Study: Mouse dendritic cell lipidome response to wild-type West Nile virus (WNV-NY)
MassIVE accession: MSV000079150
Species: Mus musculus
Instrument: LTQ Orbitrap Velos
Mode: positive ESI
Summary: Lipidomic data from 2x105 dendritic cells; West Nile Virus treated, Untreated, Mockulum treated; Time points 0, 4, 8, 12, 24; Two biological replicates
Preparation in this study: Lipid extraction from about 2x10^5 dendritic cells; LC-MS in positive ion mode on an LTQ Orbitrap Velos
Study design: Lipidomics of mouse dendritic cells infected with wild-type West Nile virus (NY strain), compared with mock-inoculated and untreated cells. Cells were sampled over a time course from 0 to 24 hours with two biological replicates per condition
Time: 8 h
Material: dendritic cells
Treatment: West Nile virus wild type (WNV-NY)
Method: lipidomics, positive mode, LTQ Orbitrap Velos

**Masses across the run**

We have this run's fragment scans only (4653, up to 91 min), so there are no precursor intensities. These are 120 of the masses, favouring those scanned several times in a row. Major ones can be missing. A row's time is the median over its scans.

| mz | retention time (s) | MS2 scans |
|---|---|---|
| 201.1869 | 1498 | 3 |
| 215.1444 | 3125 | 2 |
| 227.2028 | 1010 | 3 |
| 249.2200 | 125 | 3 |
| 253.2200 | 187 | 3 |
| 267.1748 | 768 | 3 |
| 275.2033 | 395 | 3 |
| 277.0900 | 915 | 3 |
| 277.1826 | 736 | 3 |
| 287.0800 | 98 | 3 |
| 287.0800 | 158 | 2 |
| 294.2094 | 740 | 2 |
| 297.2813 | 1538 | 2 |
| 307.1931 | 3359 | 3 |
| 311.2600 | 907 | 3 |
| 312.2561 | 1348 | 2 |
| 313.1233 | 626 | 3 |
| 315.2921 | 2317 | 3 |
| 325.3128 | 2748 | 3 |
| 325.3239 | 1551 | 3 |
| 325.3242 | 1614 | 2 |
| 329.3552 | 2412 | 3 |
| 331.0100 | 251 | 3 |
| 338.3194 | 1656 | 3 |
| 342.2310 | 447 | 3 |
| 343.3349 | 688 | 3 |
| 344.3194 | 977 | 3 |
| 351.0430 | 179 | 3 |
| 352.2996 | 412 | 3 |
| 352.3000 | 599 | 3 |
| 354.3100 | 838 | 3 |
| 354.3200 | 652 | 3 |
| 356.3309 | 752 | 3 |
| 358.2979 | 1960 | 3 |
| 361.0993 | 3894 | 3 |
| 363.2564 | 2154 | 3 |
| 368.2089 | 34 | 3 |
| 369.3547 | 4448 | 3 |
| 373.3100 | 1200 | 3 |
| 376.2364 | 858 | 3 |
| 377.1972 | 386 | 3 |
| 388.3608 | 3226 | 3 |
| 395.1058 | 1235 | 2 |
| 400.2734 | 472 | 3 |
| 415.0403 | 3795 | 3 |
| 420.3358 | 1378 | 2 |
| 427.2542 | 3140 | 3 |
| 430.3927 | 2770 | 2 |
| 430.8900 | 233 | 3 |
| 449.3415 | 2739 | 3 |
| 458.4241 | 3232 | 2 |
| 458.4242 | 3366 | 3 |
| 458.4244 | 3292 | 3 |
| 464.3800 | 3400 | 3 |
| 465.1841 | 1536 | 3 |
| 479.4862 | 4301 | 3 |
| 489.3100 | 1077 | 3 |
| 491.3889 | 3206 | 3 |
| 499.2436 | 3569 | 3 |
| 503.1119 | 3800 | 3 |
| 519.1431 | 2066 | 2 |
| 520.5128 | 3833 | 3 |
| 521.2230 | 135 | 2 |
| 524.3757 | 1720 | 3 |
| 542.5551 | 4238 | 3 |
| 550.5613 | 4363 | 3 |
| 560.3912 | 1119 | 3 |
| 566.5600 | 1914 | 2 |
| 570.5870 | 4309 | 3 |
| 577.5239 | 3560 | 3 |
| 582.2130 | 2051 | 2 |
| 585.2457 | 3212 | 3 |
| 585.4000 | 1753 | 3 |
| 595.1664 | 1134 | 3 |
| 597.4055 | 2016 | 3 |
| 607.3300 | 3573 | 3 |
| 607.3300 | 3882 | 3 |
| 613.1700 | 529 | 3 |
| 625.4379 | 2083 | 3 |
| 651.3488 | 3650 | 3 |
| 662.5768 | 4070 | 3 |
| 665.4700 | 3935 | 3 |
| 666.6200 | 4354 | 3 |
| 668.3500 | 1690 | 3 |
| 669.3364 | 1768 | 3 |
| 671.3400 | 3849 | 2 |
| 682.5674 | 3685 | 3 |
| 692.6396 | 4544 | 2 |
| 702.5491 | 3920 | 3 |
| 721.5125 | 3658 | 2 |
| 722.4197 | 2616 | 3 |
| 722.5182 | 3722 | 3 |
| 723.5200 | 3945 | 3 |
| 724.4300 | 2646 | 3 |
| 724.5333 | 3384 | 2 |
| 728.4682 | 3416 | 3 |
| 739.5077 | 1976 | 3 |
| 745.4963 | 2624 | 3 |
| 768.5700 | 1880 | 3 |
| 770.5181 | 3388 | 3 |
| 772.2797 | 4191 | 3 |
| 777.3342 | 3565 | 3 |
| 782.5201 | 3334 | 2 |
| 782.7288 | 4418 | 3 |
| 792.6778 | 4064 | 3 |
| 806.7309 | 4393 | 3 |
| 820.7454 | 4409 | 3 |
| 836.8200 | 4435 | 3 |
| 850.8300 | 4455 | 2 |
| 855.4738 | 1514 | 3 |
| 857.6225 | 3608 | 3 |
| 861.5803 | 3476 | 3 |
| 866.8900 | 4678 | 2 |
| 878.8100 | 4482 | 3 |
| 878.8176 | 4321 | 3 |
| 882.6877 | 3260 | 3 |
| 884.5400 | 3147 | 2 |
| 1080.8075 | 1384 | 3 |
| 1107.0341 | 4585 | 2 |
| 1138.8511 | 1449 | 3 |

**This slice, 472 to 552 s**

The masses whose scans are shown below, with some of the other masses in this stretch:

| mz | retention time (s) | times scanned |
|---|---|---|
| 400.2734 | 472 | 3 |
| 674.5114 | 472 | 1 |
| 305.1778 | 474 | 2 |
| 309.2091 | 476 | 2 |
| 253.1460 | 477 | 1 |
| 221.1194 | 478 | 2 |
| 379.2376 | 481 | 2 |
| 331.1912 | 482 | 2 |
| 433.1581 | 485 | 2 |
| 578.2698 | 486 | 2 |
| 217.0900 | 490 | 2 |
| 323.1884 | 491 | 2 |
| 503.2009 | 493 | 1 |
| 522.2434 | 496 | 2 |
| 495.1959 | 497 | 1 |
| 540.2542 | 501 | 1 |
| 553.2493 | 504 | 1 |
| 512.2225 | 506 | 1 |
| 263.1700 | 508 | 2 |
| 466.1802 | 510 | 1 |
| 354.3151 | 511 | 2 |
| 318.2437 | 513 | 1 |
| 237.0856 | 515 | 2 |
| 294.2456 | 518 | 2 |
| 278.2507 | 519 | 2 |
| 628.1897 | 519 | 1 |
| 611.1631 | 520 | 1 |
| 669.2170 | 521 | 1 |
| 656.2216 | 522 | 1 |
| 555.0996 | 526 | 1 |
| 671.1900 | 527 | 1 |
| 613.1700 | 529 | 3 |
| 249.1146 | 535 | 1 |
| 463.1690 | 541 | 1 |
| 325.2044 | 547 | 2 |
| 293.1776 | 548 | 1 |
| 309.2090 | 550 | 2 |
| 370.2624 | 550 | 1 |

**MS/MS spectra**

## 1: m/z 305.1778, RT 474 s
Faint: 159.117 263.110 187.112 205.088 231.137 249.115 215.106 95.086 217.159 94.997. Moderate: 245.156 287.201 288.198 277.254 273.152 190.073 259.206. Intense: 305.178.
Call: Losses from the precursor: CH4O to 273.152, C4H8 to 249.115, C2H4O2 to 245.156. Fragments with one fitting formula: 95.086 C7H11+.

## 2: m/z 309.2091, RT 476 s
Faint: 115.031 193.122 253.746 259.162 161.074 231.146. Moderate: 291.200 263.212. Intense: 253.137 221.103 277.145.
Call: Composition C18H29O4+; not identified further. This scan alone may not settle the call. Some main peaks are unassigned, so the spectrum may be mixed.

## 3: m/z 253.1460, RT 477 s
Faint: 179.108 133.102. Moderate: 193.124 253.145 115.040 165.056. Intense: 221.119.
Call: C14H21O4+; most likely C14H20O4 as [M+H]+. No structure assigned. Confidence 0.96.
Ranked candidates for C14H20O4 [M+H]+:
  COC(=O)CCC(=O)C1=C(C)C(=O)CCC1(C)C (in silico), p=0.09
  COC(=O)C1(C)CC2C(=O)CC1(C)C(=O)C2(C)C, p=0.07
  none of these, p=0.84

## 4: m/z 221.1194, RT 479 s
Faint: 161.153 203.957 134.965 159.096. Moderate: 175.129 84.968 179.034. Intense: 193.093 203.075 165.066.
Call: Composition C13H17O3+; not identified further. This scan alone may not settle the call. Some main peaks are unassigned, so the spectrum may be mixed.

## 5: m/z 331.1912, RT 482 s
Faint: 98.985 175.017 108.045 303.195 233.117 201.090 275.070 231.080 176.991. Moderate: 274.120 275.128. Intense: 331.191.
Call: Losses from the precursor: CO to 303.195, C4H8 to 275.128. Best ion formula, uncertain: C18H28NaO4+. Confidence 0.51.

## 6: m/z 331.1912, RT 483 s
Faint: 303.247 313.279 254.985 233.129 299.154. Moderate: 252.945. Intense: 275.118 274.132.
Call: Composition C18H28NaO4+; not identified further. Another ion of the same compound would help confirm this. Some main peaks are unassigned, so the spectrum may be mixed.

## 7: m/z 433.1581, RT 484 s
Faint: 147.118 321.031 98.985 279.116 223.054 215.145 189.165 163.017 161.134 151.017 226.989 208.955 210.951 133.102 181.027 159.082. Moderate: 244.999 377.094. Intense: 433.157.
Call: Losses from the precursor: C4H8 to 377.094. Fragments with one fitting formula: 161.134 C12H17+, 147.118 C11H15+. Ranked ion formulas (unconfirmed): C19H31O7P2+, score 0.44; C24H27NaO4P+, score 0.10.

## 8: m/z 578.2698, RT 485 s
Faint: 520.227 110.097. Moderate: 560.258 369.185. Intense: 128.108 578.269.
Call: Losses from the precursor: H2O to 560.258. Ranked ion formulas (unconfirmed): C35H36N3O5+, score 0.67. The first would be C35H35N3O5 as [M+H]+. Assuming C35H36N3O5+: fragments: 560.258 C35H34N3O4+, 369.185 C21H25N2O4+, 128.108 C7H14NO+.

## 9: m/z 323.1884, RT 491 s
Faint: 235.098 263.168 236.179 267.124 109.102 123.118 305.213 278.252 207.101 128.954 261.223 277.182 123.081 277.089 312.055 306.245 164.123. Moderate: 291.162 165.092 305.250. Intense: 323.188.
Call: Losses from the precursor: CH4O to 291.162, C4H8 to 267.124. Fragment formulas: 291.162 C17H23O4+, 267.124 C14H19O5+, 235.098 C13H15O4+, 165.092 C10H13O2+, 123.118 C9H15+, 109.102 C8H13+. Best ion formula, uncertain: C18H27O5+. Confidence 0.61.

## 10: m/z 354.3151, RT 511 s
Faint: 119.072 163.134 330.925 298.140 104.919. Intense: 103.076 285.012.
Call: Fragments with one fitting formula: 119.072 C5H11O3+, 103.076 C5H11O2+.

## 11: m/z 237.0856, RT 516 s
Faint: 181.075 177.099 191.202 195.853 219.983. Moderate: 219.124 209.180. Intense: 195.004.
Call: Reads as calcium adduct ion (CaC8H21O3S+). This scan alone may not settle the call. Confidence 0.91.

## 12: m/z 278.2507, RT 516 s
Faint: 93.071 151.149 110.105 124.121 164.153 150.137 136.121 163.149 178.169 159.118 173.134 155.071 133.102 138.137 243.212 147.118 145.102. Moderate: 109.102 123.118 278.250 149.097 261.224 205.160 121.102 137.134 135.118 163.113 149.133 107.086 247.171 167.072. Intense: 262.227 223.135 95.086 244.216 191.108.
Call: Losses from the precursor: NH3 to 261.224. Composition C18H32NO+; not identified further. This scan alone may not settle the call. Confidence 0.96.

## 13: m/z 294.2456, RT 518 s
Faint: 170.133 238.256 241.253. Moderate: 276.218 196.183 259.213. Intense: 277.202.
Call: Composition C18H32NO2+; not identified further. This scan alone may not settle the call.

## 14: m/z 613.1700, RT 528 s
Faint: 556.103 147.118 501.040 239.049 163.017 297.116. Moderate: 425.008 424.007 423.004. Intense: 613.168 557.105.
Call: Fragments with one fitting formula: 147.118 C11H15+.

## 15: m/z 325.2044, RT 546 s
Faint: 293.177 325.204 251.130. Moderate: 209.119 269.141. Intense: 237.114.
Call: Losses from the precursor: C4H8 to 269.141. C18H29O5+; most likely C18H28O5 as [M+H]+. No structure assigned. Confidence 0.82.

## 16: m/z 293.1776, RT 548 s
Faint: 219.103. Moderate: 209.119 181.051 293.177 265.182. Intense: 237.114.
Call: Composition C17H25O4+; not identified further. Confidence 0.99.

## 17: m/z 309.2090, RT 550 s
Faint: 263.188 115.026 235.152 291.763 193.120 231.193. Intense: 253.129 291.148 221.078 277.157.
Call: Composition C18H29O4+; not identified further. This scan alone may not settle the call. Some main peaks are unassigned, so the spectrum may be mixed.

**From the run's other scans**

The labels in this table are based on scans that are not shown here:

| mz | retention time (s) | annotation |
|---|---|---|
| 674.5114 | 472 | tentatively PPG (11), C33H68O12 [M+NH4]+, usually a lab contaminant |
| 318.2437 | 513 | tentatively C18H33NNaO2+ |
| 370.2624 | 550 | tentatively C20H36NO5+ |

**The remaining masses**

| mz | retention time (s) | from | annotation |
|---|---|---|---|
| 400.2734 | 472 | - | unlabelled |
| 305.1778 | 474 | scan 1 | unlabelled |
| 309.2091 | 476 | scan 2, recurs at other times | probably C18H29O4+ (the spectrum may be mixed) (perhaps background, or a peak's tail) |
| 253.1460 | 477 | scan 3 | probably C14H20O4 [M+H]+ |
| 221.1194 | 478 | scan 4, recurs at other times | probably C13H17O3+ (the spectrum may be mixed) (perhaps background, or a peak's tail) |
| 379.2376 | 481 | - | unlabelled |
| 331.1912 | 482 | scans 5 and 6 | tentatively C18H28NaO4+ |
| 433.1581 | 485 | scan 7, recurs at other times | unlabelled (perhaps background, or a peak's tail) |
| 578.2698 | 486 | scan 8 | unlabelled |
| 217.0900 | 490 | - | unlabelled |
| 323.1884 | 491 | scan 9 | tentatively C18H27O5+ |
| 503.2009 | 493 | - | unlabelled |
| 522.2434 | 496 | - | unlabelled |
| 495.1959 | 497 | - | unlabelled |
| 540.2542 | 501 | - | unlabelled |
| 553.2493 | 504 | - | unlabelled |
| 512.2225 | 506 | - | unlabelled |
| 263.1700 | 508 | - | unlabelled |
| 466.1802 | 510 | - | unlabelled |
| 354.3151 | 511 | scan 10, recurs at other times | unlabelled (perhaps background, or a peak's tail) |
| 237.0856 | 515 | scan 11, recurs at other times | probably a calcium adduct ion (perhaps background, or a peak's tail) |
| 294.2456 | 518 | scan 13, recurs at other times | probably C18H32NO2+ (perhaps background, or a peak's tail) |
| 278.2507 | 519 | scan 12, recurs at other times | probably C18H32NO+ (perhaps background, or a peak's tail) |
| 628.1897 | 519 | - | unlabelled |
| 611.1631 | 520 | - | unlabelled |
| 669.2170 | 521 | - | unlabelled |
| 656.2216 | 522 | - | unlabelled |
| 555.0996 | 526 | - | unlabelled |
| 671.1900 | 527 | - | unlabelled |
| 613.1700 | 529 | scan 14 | unlabelled |
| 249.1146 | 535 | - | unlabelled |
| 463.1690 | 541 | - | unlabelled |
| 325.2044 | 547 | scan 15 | probably C18H28O5 [M+H]+ |
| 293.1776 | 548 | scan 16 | C17H25O4+ |
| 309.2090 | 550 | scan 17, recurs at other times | probably C18H29O4+ (the spectrum may be mixed) (perhaps background, or a peak's tail) |